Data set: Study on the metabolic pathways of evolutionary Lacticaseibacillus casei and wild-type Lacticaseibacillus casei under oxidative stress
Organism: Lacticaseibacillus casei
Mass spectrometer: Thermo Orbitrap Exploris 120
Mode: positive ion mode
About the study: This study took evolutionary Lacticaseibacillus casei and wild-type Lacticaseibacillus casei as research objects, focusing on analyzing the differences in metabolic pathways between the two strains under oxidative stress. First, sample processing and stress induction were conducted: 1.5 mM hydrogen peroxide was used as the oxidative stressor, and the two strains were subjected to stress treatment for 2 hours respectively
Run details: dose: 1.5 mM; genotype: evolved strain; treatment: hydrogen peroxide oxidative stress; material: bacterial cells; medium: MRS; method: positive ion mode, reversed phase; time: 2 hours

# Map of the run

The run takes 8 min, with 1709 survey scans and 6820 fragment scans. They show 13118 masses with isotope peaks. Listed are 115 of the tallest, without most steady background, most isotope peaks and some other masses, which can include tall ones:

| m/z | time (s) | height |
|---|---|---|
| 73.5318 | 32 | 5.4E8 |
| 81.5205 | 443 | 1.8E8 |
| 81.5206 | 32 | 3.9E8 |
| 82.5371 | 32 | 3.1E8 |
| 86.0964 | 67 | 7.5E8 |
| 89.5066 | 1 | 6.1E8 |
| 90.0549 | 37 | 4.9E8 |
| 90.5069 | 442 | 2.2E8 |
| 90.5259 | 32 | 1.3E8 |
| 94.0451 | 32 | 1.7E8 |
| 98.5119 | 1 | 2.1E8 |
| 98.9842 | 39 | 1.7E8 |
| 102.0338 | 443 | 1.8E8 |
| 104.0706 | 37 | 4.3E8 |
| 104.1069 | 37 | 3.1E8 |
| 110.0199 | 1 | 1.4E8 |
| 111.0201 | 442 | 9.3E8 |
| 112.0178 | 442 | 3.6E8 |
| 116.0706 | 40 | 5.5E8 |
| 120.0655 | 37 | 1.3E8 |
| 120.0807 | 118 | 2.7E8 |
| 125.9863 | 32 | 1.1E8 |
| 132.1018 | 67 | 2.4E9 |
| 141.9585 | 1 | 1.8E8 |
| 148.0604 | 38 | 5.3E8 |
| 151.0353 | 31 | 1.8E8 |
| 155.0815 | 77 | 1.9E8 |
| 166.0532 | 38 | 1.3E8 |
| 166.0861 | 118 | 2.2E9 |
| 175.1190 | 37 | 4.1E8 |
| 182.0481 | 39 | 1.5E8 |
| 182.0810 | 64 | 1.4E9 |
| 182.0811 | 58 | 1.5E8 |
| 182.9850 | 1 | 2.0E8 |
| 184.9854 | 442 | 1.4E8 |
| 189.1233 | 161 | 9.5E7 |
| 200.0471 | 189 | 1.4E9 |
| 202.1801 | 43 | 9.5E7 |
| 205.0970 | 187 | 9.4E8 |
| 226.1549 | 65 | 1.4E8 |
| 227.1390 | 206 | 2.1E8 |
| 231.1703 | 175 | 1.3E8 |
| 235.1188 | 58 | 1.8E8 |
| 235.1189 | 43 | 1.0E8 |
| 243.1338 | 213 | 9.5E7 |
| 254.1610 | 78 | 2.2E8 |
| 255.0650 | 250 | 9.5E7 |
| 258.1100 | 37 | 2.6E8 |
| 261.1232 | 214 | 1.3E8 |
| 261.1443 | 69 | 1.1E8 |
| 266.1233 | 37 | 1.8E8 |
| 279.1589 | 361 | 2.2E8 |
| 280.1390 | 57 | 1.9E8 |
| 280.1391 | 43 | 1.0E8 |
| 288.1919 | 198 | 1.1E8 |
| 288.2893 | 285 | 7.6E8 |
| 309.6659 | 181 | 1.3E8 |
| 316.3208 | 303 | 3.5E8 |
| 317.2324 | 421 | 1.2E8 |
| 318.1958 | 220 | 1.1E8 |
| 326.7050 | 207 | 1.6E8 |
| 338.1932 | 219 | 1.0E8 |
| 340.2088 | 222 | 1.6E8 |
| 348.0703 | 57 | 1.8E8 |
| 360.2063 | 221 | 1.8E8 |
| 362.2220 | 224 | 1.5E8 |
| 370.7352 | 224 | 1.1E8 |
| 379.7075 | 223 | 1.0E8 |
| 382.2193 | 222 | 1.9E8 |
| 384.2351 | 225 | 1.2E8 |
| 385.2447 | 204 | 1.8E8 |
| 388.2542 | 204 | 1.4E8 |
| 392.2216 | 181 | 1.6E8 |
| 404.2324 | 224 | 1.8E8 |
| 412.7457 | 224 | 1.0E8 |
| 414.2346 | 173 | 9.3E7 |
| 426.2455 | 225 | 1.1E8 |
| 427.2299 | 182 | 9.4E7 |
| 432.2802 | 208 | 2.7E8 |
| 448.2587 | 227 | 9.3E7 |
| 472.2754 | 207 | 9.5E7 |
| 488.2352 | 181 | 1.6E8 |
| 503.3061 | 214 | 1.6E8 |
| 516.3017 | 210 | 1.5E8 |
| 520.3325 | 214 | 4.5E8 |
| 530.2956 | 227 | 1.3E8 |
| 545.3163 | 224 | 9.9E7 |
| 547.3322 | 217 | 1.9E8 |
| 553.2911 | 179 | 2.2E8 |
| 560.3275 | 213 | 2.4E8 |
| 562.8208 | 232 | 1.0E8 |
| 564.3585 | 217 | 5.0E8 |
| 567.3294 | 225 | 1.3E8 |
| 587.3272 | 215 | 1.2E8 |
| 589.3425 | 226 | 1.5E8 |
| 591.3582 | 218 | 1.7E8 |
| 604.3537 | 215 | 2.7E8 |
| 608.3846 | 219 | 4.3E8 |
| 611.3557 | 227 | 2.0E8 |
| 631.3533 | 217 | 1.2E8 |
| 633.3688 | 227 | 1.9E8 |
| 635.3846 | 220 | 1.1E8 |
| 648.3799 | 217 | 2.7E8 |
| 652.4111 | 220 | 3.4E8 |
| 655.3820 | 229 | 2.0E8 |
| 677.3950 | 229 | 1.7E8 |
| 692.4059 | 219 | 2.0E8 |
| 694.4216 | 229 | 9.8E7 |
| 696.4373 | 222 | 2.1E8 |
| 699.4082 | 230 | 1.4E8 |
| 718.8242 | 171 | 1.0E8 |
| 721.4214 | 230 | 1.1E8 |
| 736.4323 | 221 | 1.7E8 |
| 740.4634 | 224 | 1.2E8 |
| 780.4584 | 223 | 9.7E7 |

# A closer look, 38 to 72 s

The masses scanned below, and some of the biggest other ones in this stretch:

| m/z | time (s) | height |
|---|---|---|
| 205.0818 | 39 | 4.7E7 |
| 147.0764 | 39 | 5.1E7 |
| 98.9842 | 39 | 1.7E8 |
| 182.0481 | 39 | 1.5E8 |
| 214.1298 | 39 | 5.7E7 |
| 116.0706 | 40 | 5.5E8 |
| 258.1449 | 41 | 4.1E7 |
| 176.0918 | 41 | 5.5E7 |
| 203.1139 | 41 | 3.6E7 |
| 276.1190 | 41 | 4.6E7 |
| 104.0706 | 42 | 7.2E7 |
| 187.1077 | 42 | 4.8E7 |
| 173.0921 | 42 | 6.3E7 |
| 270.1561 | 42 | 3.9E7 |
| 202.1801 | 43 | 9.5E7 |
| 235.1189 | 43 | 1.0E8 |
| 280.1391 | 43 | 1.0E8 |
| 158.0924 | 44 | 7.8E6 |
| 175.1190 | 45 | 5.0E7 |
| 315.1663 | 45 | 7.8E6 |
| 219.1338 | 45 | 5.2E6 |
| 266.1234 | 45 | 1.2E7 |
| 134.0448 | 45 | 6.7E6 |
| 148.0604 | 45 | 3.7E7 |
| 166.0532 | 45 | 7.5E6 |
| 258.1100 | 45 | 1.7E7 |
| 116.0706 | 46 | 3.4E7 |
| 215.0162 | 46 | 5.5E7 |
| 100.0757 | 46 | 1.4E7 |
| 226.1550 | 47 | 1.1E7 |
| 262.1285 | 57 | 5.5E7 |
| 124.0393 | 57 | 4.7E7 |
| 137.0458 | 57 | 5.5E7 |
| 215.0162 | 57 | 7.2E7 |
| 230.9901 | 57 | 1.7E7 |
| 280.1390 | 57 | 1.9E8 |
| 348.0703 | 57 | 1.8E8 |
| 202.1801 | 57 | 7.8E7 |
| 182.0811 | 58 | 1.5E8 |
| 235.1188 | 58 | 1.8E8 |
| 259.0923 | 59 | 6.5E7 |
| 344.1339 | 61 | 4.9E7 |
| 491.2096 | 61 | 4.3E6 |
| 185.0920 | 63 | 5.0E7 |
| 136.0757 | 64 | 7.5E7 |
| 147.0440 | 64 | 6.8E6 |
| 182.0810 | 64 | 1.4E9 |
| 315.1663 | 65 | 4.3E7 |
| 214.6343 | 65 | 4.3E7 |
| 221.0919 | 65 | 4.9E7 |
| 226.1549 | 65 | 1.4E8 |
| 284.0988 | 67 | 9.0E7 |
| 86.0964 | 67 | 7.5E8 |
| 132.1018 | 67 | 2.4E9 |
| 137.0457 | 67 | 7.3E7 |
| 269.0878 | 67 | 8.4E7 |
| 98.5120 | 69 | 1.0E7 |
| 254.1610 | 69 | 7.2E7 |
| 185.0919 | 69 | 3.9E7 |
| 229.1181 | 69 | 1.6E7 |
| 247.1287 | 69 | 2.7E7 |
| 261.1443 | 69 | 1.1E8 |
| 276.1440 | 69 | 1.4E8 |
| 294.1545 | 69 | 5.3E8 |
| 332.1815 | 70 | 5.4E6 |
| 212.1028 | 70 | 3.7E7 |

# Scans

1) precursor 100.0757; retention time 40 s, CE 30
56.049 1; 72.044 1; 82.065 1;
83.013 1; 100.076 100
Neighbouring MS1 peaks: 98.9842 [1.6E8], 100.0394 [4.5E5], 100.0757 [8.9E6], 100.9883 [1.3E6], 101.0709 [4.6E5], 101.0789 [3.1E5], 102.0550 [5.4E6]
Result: The ion is C5H10NO+. (p = 1.00).
Peak assignments: 56.049: C3H6N+ (C2H4O lost) | 72.044: C3H6NO+ (C2H4 lost) | 82.065: C5H8N+ (H2O lost) | 100.076: C5H10NO+ (precursor)

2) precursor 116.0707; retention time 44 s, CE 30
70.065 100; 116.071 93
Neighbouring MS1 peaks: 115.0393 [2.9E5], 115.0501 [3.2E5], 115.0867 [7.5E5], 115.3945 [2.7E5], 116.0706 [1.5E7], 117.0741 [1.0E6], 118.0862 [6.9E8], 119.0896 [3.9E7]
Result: The ion is C5H10NO2+. (p = 1.00). Class: Carboxylic acids and derivatives. Possibly formed in the source.
Peak assignments: 70.065: C4H8N+ (CH2O2 lost) | 116.071: C5H10NO2+ (precursor)

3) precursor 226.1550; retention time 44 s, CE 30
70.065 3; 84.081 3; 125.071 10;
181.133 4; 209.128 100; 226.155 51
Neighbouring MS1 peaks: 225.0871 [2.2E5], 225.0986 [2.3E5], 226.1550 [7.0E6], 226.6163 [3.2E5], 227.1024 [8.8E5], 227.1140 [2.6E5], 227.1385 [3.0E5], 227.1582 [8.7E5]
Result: C11H20N3O2+; most likely C11H19N3O2 as [M+H]+. No structure assigned. (p = 0.98).
Chance of each structure for C11H19N3O2 [M+H]+: NCCCCC1NC(=O)C2CCCN2C1=O 0.40 | none of these 0.60
Peak assignments: 125.071: C6H9N2O+ (C5H11NO lost) | 181.133: C10H17N2O+ (CH3NO lost) | 209.128: C11H17N2O2+ (NH3 lost) | 226.155: C11H20N3O2+ (precursor)

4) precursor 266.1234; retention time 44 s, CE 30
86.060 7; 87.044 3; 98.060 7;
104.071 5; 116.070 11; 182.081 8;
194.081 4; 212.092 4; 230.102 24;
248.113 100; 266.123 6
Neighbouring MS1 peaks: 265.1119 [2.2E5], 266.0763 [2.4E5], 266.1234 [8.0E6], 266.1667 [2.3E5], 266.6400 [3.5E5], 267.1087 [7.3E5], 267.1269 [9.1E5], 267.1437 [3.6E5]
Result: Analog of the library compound (O=CC(NCC(O)CO)C(O)C(O)C(O)CO); mass difference +12.0000, +C. Likely C10H19NO7, observed as [M+H]+. The link is tentative.
Peak assignments: 86.060: C4H8NO+ (C6H12O6 lost) | 98.060: C5H8NO+ (C5H12O6 lost) | 104.071: C4H10NO2+ (C6H10O5 lost) | 116.070: C5H10NO2+ (C5H10O5 lost) | 182.081: C9H12NO3+ | 194.081: C10H12NO3+ | 212.092: C10H14NO4+ (3 H2O lost) | 230.102: C10H16NO5+ (2 H2O lost) | 248.113: C10H18NO6+ (H2O lost) | 266.123: C10H20NO7+ (precursor)

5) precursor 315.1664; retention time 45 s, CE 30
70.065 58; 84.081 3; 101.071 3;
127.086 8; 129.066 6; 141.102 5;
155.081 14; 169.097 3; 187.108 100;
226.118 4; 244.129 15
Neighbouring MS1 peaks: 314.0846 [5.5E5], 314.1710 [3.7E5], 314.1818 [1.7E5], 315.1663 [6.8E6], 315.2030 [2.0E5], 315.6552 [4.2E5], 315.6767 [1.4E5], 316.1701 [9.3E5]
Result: C13H23N4O5+; most likely C13H22N4O5 as [M+H]+. No structure assigned. (p = 0.97). Class: Polypeptides.
Chance of each structure for C13H22N4O5 [M+H]+: CC(N)C(=O)NCC(=O)N1CCCC1C(=O)NC(C)C(=O)O (in silico) 0.21 | none of these 0.79
Peak assignments: 70.065: C4H8N+ | 127.086: C6H11N2O+ (C7H12N2O4 lost) | 129.066: C5H9N2O2+ (C8H14N2O3 lost) | 141.102: C7H13N2O+ (C6H10N2O4 lost) | 155.081: C7H11N2O2+ (C6H12N2O3 lost) | 187.108: C8H15N2O3+ (C5H8N2O2 lost) | 226.118: C10H16N3O3+ (C3H7NO2 lost) | 244.129: C10H18N3O4+ (C3H5NO lost)

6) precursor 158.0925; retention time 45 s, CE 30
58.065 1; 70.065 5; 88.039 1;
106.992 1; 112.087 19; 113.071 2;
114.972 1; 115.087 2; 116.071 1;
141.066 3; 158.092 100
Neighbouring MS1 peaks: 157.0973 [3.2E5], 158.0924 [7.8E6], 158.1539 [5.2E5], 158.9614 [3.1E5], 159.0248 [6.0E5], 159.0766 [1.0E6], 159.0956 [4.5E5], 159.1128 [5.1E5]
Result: The ion is C6H12N3O2+. (p = 1.00). Class: Carboxylic acids and derivatives.
Peak assignments: 70.065: C4H8N+ (C2H4N2O2 lost) | 88.039: C3H6NO2+ (C3H6N2 lost) | 112.087: C5H10N3+ (CH2O2 lost) | 113.071: C5H9N2O+ (CH3NO lost) | 115.087: C5H11N2O+ (HNCO lost) | 116.071: C5H10NO2+ (CH2N2 lost) | 141.066: C6H9N2O2+ (NH3 lost) | 158.092: C6H12N3O2+ (precursor)

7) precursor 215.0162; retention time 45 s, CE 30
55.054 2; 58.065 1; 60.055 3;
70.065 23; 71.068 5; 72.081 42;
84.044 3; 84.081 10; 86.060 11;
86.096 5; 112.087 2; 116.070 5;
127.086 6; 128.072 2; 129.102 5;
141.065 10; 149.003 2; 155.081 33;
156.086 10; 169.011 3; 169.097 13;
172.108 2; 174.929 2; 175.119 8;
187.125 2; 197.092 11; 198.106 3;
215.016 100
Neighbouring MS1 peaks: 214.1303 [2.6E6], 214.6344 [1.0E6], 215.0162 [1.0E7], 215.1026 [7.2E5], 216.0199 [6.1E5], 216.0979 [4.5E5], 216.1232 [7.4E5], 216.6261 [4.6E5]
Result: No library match. Formula: undetermined.

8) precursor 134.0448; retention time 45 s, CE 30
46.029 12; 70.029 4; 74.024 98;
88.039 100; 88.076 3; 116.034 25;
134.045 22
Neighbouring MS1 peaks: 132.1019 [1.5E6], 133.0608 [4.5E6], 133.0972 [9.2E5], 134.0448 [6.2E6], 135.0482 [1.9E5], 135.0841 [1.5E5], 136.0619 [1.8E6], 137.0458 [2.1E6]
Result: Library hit: Aspartic acid; C4H7NO4; [M+H]+; NC(CC(=O)O)C(=O)O.
Peak assignments: 46.029: CH4NO+ (C3H4O3 lost) | 70.029: C3H4NO+ (CH2O2 + H2O lost) | 74.024: C2H4NO2+ (C2H4O2 lost) | 88.039: C3H6NO2+ (CH2O2 lost) | 116.034: C4H6NO3+ (H2O lost) | 134.045: C4H8NO4+ (precursor)

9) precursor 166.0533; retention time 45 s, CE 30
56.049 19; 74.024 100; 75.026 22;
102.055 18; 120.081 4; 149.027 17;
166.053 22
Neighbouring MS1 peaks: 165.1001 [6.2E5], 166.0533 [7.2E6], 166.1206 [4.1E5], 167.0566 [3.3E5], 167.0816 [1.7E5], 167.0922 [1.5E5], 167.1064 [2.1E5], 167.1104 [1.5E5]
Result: C5H11NO3S, seen as [M+H]+. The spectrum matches Methionine sulfoxide, CS(=O)CCC(N)C(=O)O (MSI level 2).
Peak assignments: 56.049: C3H6N+ (C2H6O3S lost) | 74.024: C2H4NO2+ (C3H8OS lost) | 102.055: C4H8NO2+ (CH4OS lost) | 149.027: C5H9O3S+ (NH3 lost) | 166.053: C5H12NO3S+ (precursor)

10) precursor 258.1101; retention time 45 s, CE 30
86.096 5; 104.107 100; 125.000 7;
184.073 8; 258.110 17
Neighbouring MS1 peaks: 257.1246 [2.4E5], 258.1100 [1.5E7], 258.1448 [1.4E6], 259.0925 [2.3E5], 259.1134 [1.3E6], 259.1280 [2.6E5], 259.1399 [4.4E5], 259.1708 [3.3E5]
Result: [M+H]+, C8H20NO6P, P(=O)([O-])(OCC[N+](C)(C)C)OCC(O)CO, Glycero-3-phosphocholine [level 2].
Peak assignments: 86.096: C5H12N+ (C3H9O6P lost) | 104.107: C5H14NO+ (C3H7O5P lost) | 125.000: C2H6O4P+ (C6H15NO2 lost) | 184.073: C5H15NO4P+ (C3H6O2 lost) | 258.110: C8H21NO6P+ (precursor)

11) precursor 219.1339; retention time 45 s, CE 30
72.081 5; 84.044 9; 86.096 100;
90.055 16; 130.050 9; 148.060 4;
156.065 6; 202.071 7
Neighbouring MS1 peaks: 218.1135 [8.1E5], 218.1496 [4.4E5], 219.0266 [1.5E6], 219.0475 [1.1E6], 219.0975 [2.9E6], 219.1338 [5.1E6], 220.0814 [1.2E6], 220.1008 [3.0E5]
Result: C9H19N2O4+; most likely C9H18N2O4 as [M+H]+. No structure assigned. (p = 0.97). Class: Carboxylic acids and derivatives.
Chance of each structure for C9H18N2O4 [M+H]+: isoleucylserine, CCC(C)C(N)C(=O)NC(CO)C(=O)O 0.19 | none of these 0.81
Peak assignments: 72.081: C4H10N+ (C5H9NO4 lost) | 84.044: C4H6NO+ (C5H13NO3 lost) | 86.096: C5H12N+ (C4H7NO4 lost) | 90.055: C3H8NO2+ (C6H11NO2 lost) | 130.050: C5H8NO3+ (C4H11NO lost) | 148.060: C5H10NO4+ (C4H9N lost) | 156.065: C7H10NO3+

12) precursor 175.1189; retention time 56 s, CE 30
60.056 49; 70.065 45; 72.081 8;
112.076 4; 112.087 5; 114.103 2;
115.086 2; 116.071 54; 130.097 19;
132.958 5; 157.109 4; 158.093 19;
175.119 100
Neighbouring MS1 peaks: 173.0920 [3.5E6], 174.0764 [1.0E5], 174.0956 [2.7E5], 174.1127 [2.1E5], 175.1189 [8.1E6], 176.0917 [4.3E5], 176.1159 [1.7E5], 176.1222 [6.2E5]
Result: C6H14N4O2, seen as [M+H]+. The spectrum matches Arginine, N=C(N)NCCCC(N)C(=O)O (MSI level 2). A positional isomer or stereoisomer could give the same spectrum. Belongs to Organic acids and derivatives > Carboxylic acids and derivatives.
Peak assignments: 70.065: C4H8N+ (C2H7N3O2 lost) | 72.081: C4H10N+ (C2H5N3O2 lost) | 112.087: C5H10N3+ (CH5NO2 lost) | 114.103: C5H12N3+ (CH3NO2 lost) | 115.086: C5H11N2O+ (CH4N2O lost) | 116.071: C5H10NO2+ (CH5N3 lost) | 130.097: C5H12N3O+ (CH3NO lost) | 157.109: C6H13N4O+ (H2O lost) | 158.093: C6H12N3O2+ (NH3 lost) | 175.119: C6H15N4O2+ (precursor)

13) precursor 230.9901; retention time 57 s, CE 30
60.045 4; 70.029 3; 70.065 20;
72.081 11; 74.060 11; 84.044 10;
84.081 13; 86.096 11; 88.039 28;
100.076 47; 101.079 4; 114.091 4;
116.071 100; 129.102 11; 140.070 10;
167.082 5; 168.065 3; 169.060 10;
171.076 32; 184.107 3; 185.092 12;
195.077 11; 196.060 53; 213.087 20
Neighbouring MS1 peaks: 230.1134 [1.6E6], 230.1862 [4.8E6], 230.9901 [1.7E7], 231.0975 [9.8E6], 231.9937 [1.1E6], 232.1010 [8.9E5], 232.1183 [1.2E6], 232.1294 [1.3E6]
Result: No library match. Formula: undetermined.

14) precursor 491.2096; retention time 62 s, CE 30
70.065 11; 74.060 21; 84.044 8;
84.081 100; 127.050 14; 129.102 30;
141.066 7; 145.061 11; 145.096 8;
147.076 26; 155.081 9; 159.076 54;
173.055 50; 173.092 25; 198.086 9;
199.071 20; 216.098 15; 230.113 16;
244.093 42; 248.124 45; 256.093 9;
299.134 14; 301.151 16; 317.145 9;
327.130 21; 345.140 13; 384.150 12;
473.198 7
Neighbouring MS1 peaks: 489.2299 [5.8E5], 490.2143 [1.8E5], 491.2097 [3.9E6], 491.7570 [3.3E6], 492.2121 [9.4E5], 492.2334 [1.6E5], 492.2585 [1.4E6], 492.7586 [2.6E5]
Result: Best ion formula, uncertain: C18H31N6O10+. (p = 0.57).
Peak assignments: 70.065: C4H8N+ | 74.060: C3H8NO+ | 84.044: C4H6NO+ | 84.081: C5H10N+ | 127.050: C5H7N2O2+ | 129.102: C6H13N2O+ | 141.066: C6H9N2O2+ | 145.061: C5H9N2O3+ | 145.096: C6H13N2O2+ | 147.076: C5H11N2O3+ | 155.081: C7H11N2O2+ | 159.076: C6H11N2O3+ | 173.055: C6H9N2O4+ | 173.092: C7H13N2O3+ | 198.086: C8H12N3O3+ | 199.071: C8H11N2O4+ | 216.098: C8H14N3O4+ | 230.113: C9H16N3O4+ | 244.093: C9H14N3O5+ | 248.124: C9H18N3O5+ | 256.093: C10H14N3O5+ | 301.151: C12H21N4O5+ (C6H10N2O5 lost) | 317.145: C12H21N4O6+ (C6H10N2O4 lost) | 327.130: C13H19N4O6+ (C5H12N2O4 lost) | 345.140: C13H21N4O7+ (C5H10N2O3 lost) | 384.150: C15H22N5O7+ (C3H9NO3 lost) | 473.198: C18H29N6O9+ (H2O lost)

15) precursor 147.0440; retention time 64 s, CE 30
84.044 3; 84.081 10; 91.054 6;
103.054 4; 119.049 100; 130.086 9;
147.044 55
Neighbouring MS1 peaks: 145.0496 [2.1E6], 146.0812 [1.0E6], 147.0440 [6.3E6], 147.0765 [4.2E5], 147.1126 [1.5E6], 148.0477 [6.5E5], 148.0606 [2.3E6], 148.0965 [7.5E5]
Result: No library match. Formula: undetermined. Mass differences fit CO to 119.049. By mass alone: 91.054 C7H7+, 84.081 C5H10N+.

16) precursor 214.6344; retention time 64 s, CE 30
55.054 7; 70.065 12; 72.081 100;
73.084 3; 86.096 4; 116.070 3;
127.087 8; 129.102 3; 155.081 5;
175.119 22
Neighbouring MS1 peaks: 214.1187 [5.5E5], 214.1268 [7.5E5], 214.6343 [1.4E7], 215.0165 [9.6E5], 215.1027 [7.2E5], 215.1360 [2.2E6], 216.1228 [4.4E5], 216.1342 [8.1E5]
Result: Likely multiply charged ion. Another ion of the same compound would help confirm this. (p = 0.90)

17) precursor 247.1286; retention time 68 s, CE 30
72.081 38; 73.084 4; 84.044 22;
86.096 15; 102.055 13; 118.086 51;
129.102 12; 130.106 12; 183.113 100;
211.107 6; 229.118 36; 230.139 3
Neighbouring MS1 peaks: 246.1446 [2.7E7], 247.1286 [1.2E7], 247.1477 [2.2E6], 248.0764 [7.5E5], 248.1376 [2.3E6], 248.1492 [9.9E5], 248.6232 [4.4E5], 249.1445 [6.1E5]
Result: Tentatively H-glu-val-oh, CC(C)C(NC(=O)C(N)CCC(=O)O)C(=O)O or a related isomer (C10H18N2O5, [M+H]+). (p = 0.64).
Peak assignments: 72.081: C4H10N+ (C6H9NO5 lost) | 84.044: C4H6NO+ (C6H13NO4 lost) | 86.096: C5H12N+ (C5H7NO5 lost) | 102.055: C4H8NO2+ (C6H11NO3 lost) | 118.086: C5H12NO2+ (C5H7NO3 lost) | 129.102: C6H13N2O+ (C4H6O4 lost) | 183.113: C9H15N2O2+ (CH2O2 + H2O lost) | 211.107: C10H15N2O3+ (2 H2O lost) | 229.118: C10H17N2O4+ (H2O lost)

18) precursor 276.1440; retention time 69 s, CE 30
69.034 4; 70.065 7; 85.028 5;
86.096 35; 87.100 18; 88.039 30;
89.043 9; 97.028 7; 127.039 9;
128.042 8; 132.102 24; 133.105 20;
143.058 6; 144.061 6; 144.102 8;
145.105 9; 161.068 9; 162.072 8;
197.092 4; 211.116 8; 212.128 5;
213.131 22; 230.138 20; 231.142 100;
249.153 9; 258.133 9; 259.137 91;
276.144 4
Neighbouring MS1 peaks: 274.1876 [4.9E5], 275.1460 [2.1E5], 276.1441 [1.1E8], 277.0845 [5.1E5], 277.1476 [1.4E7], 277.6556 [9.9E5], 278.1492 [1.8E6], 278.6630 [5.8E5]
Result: The ion is C12H22NO6+. Another ion of the same compound would help confirm this. Some main peaks are unassigned, so the spectrum may be mixed.

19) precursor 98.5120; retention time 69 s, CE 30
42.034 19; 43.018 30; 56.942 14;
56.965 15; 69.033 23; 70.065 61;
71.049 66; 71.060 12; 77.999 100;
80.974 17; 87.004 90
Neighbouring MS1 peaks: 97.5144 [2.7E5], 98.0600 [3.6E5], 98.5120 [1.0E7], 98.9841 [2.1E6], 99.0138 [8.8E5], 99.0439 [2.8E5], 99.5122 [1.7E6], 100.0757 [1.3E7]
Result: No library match. Formula: undetermined.

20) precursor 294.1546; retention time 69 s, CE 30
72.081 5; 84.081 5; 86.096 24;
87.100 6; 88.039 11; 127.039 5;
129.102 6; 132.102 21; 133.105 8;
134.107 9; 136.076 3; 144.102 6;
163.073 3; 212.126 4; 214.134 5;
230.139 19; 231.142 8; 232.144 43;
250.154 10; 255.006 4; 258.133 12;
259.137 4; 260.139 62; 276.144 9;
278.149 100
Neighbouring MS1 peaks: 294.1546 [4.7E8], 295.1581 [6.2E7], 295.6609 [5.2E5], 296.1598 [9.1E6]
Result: C12H24NO7+; most likely C12H23NO7 as [M+H]+. No structure assigned. Some main peaks are unassigned, so the spectrum may be mixed.

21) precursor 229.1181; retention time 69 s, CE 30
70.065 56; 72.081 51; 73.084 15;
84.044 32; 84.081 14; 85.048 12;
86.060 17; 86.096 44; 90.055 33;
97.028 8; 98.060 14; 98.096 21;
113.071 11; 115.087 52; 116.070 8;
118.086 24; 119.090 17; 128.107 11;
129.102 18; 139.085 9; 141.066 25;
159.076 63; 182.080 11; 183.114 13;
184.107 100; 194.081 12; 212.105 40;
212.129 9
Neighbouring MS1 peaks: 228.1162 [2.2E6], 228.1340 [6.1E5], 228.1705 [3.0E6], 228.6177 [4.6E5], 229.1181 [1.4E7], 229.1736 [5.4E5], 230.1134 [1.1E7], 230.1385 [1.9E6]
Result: C10H17N2O4+; most likely C10H16N2O4 as [M+H]+. No structure assigned. (p = 0.78).
Peak assignments: 70.065: C4H8N+ (C6H9NO4 lost) | 72.081: C4H10N+ (C6H7NO4 lost) | 84.044: C4H6NO+ (C6H11NO3 lost) | 84.081: C5H10N+ (C5H7NO4 lost) | 86.060: C4H8NO+ (C6H9NO3 lost) | 86.096: C5H12N+ (C5H5NO4 lost) | 90.055: C3H8NO2+ (C7H9NO2 lost) | 97.028: C5H5O2+ (C5H12N2O2 lost) | 98.060: C5H8NO+ (C5H9NO3 lost) | 98.096: C6H12N+ (C4H5NO4 lost) | 113.071: C5H9N2O+ (C5H8O3 lost) | 115.087: C5H11N2O+ (C5H6O3 lost) | 116.070: C5H10NO2+ (C5H7NO2 lost) | 118.086: C5H12NO2+ (C5H5NO2 lost) | 128.107: C7H14NO+ (C3H3NO3 lost) | 129.102: C6H13N2O+ (C4H4O3 lost) | 141.066: C6H9N2O2+ (C4H8O2 lost) | 159.076: C6H11N2O3+ (C4H6O lost) | 182.080: C9H12NO3+ (CH5NO lost) | 183.114: C9H15N2O2+ (CH2O2 lost) | 194.081: C10H12NO3+ (H2O + NH3 lost)

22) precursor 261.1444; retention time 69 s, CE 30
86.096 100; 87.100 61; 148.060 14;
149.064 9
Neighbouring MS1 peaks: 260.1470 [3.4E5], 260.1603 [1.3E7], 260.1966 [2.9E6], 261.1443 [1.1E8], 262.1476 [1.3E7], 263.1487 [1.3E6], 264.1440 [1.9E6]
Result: C11H21N2O5+; most likely C11H20N2O5 as [M+H]+. No structure assigned. (p = 0.96). Class: Carboxylic acids and derivatives.
Chance of each structure for C11H20N2O5 [M+H]+: Isoleucylglutamate, CCC(C)C(N)C(=O)NC(CCC(=O)O)C(=O)O 0.16 | Leu-Glu, CC(C)CC(N)C(=O)NC(CCC(=O)O)C(=O)O 0.08 | none of these 0.76
Peak assignments: 86.096: C5H12N+ (C6H9NO5 lost) | 148.060: C5H10NO4+ (C6H11NO lost)

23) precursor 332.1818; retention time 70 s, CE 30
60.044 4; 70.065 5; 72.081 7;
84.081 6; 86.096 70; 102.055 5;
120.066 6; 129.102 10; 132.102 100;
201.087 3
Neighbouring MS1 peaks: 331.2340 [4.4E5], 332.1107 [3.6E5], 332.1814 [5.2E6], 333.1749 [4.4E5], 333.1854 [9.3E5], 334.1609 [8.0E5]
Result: C14H26N3O6+; most likely C14H25N3O6 as [M+H]+. No structure assigned. (p = 0.95).
Chance of each structure for C14H25N3O6 [M+H]+: Glu-Ala-Ile, CCC(C)C(NC(=O)C(C)NC(=O)C(N)CCC(=O)O)C(=O)O 0.06 | Ala-Glu-Ile, CCC(C)C(NC(=O)C(CCC(=O)O)NC(=O)C(C)N)C(=O)O 0.05 | none of these 0.89
Peak assignments: 70.065: C4H8N+ | 72.081: C4H10N+ | 84.081: C5H10N+ | 86.096: C5H12N+ | 102.055: C4H8NO2+ | 120.066: C4H10NO3+ | 129.102: C6H13N2O+ | 132.102: C6H14NO2+

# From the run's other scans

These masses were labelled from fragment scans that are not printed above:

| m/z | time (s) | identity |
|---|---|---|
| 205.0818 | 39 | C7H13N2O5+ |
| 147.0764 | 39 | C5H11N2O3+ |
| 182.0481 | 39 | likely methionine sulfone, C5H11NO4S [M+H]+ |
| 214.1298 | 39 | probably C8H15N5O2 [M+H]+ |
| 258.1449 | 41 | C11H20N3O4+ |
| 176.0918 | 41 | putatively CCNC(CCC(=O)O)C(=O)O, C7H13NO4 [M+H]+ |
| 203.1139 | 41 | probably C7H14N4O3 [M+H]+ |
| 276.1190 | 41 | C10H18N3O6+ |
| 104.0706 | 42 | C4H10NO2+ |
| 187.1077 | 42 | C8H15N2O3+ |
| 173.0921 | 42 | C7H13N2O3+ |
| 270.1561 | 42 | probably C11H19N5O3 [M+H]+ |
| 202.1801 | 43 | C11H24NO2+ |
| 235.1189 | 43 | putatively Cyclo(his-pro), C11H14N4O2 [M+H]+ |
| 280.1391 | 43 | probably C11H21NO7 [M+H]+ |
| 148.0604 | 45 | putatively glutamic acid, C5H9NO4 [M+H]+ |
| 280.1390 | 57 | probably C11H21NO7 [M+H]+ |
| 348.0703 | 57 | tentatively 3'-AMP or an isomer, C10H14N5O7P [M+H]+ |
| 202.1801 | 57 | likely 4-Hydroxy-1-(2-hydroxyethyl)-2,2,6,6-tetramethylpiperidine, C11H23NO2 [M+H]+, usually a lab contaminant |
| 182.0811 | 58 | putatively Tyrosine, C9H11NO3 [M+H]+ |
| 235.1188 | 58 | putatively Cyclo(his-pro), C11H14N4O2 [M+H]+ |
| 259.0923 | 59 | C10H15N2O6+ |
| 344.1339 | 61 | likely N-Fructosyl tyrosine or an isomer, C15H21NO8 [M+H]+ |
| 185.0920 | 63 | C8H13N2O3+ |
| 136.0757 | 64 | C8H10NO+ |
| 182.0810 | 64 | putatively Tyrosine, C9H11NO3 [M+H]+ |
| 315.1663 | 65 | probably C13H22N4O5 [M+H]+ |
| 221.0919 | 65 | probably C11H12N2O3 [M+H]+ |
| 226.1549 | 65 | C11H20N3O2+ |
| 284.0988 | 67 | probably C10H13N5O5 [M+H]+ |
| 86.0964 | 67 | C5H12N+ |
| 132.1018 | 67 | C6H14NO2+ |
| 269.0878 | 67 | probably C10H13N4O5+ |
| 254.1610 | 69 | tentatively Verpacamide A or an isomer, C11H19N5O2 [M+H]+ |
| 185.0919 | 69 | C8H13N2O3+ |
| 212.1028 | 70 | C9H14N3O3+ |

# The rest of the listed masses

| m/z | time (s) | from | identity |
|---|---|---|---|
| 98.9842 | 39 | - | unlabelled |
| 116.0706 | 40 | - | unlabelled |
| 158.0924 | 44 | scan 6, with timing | probably [M+H-NH3]+ of the molecule that gives 175.1190 (putatively Arginine) |
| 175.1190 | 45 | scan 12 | putatively Arginine, C6H14N4O2 [M+H]+ |
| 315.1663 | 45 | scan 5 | probably C13H22N4O5 [M+H]+ |
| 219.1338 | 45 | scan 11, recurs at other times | probably C9H18N2O4 [M+H]+ (perhaps background, or a peak's tail) |
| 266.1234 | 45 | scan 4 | probably C10H19NO7 [M+H]+ |
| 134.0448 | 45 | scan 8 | putatively Aspartic acid, C4H7NO4 [M+H]+ |
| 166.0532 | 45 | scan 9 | putatively Methionine sulfoxide, C5H11NO3S [M+H]+ |
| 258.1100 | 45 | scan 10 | putatively Glycero-3-phosphocholine, C8H20NO6P [M+H]+ |
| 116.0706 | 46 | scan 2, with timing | C5H10NO2+, probably an in-source fragment of the molecule that gives 175.1190 (putatively Arginine) |
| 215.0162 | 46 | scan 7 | unlabelled |
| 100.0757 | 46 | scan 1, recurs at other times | C5H10NO+ (perhaps background, or a peak's tail) |
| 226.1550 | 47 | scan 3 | probably C11H19N3O2 [M+H]+ |
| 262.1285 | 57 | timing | probably [M+H-H2O]+ of the molecule that gives 280.1390 (C11H21NO7) |
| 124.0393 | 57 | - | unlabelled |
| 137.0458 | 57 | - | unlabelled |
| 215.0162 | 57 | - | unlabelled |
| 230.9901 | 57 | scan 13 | unlabelled |
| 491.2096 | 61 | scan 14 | tentatively C18H31N6O10+ |
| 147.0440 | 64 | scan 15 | unlabelled |
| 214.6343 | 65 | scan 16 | probably a multiply charged ion |
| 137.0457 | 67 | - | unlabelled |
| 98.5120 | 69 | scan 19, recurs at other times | unlabelled (perhaps background, or a peak's tail) |
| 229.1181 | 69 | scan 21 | probably C10H16N2O4 [M+H]+ |
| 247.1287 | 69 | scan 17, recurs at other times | tentatively H-glu-val-oh or an isomer, C10H18N2O5 [M+H]+ (perhaps background, or a peak's tail) |
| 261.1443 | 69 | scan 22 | probably C11H20N2O5 [M+H]+ |
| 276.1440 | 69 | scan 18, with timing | probably C12H22NO6+ (the spectrum may be mixed), though it may just be [M+Na]+ of the molecule that gives 254.1610 (tentatively Verpacamide A or an isomer) |
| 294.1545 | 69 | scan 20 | probably C12H23NO7 [M+H]+ (the spectrum may be mixed) |
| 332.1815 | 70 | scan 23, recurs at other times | probably C14H25N3O6 [M+H]+ (perhaps background, or a peak's tail) |

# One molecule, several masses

- At 45 s, 3 masses probably come from one molecule, putatively Arginine (C6H14N4O2): 175.1190 [M+H]+, 158.0924 [M+H-NH3]+ and 116.0706 fragment.
- At 57 s, 2 masses probably come from one molecule, C11H21NO7: 280.1390 [M+H]+ and 262.1285 [M+H-H2O]+.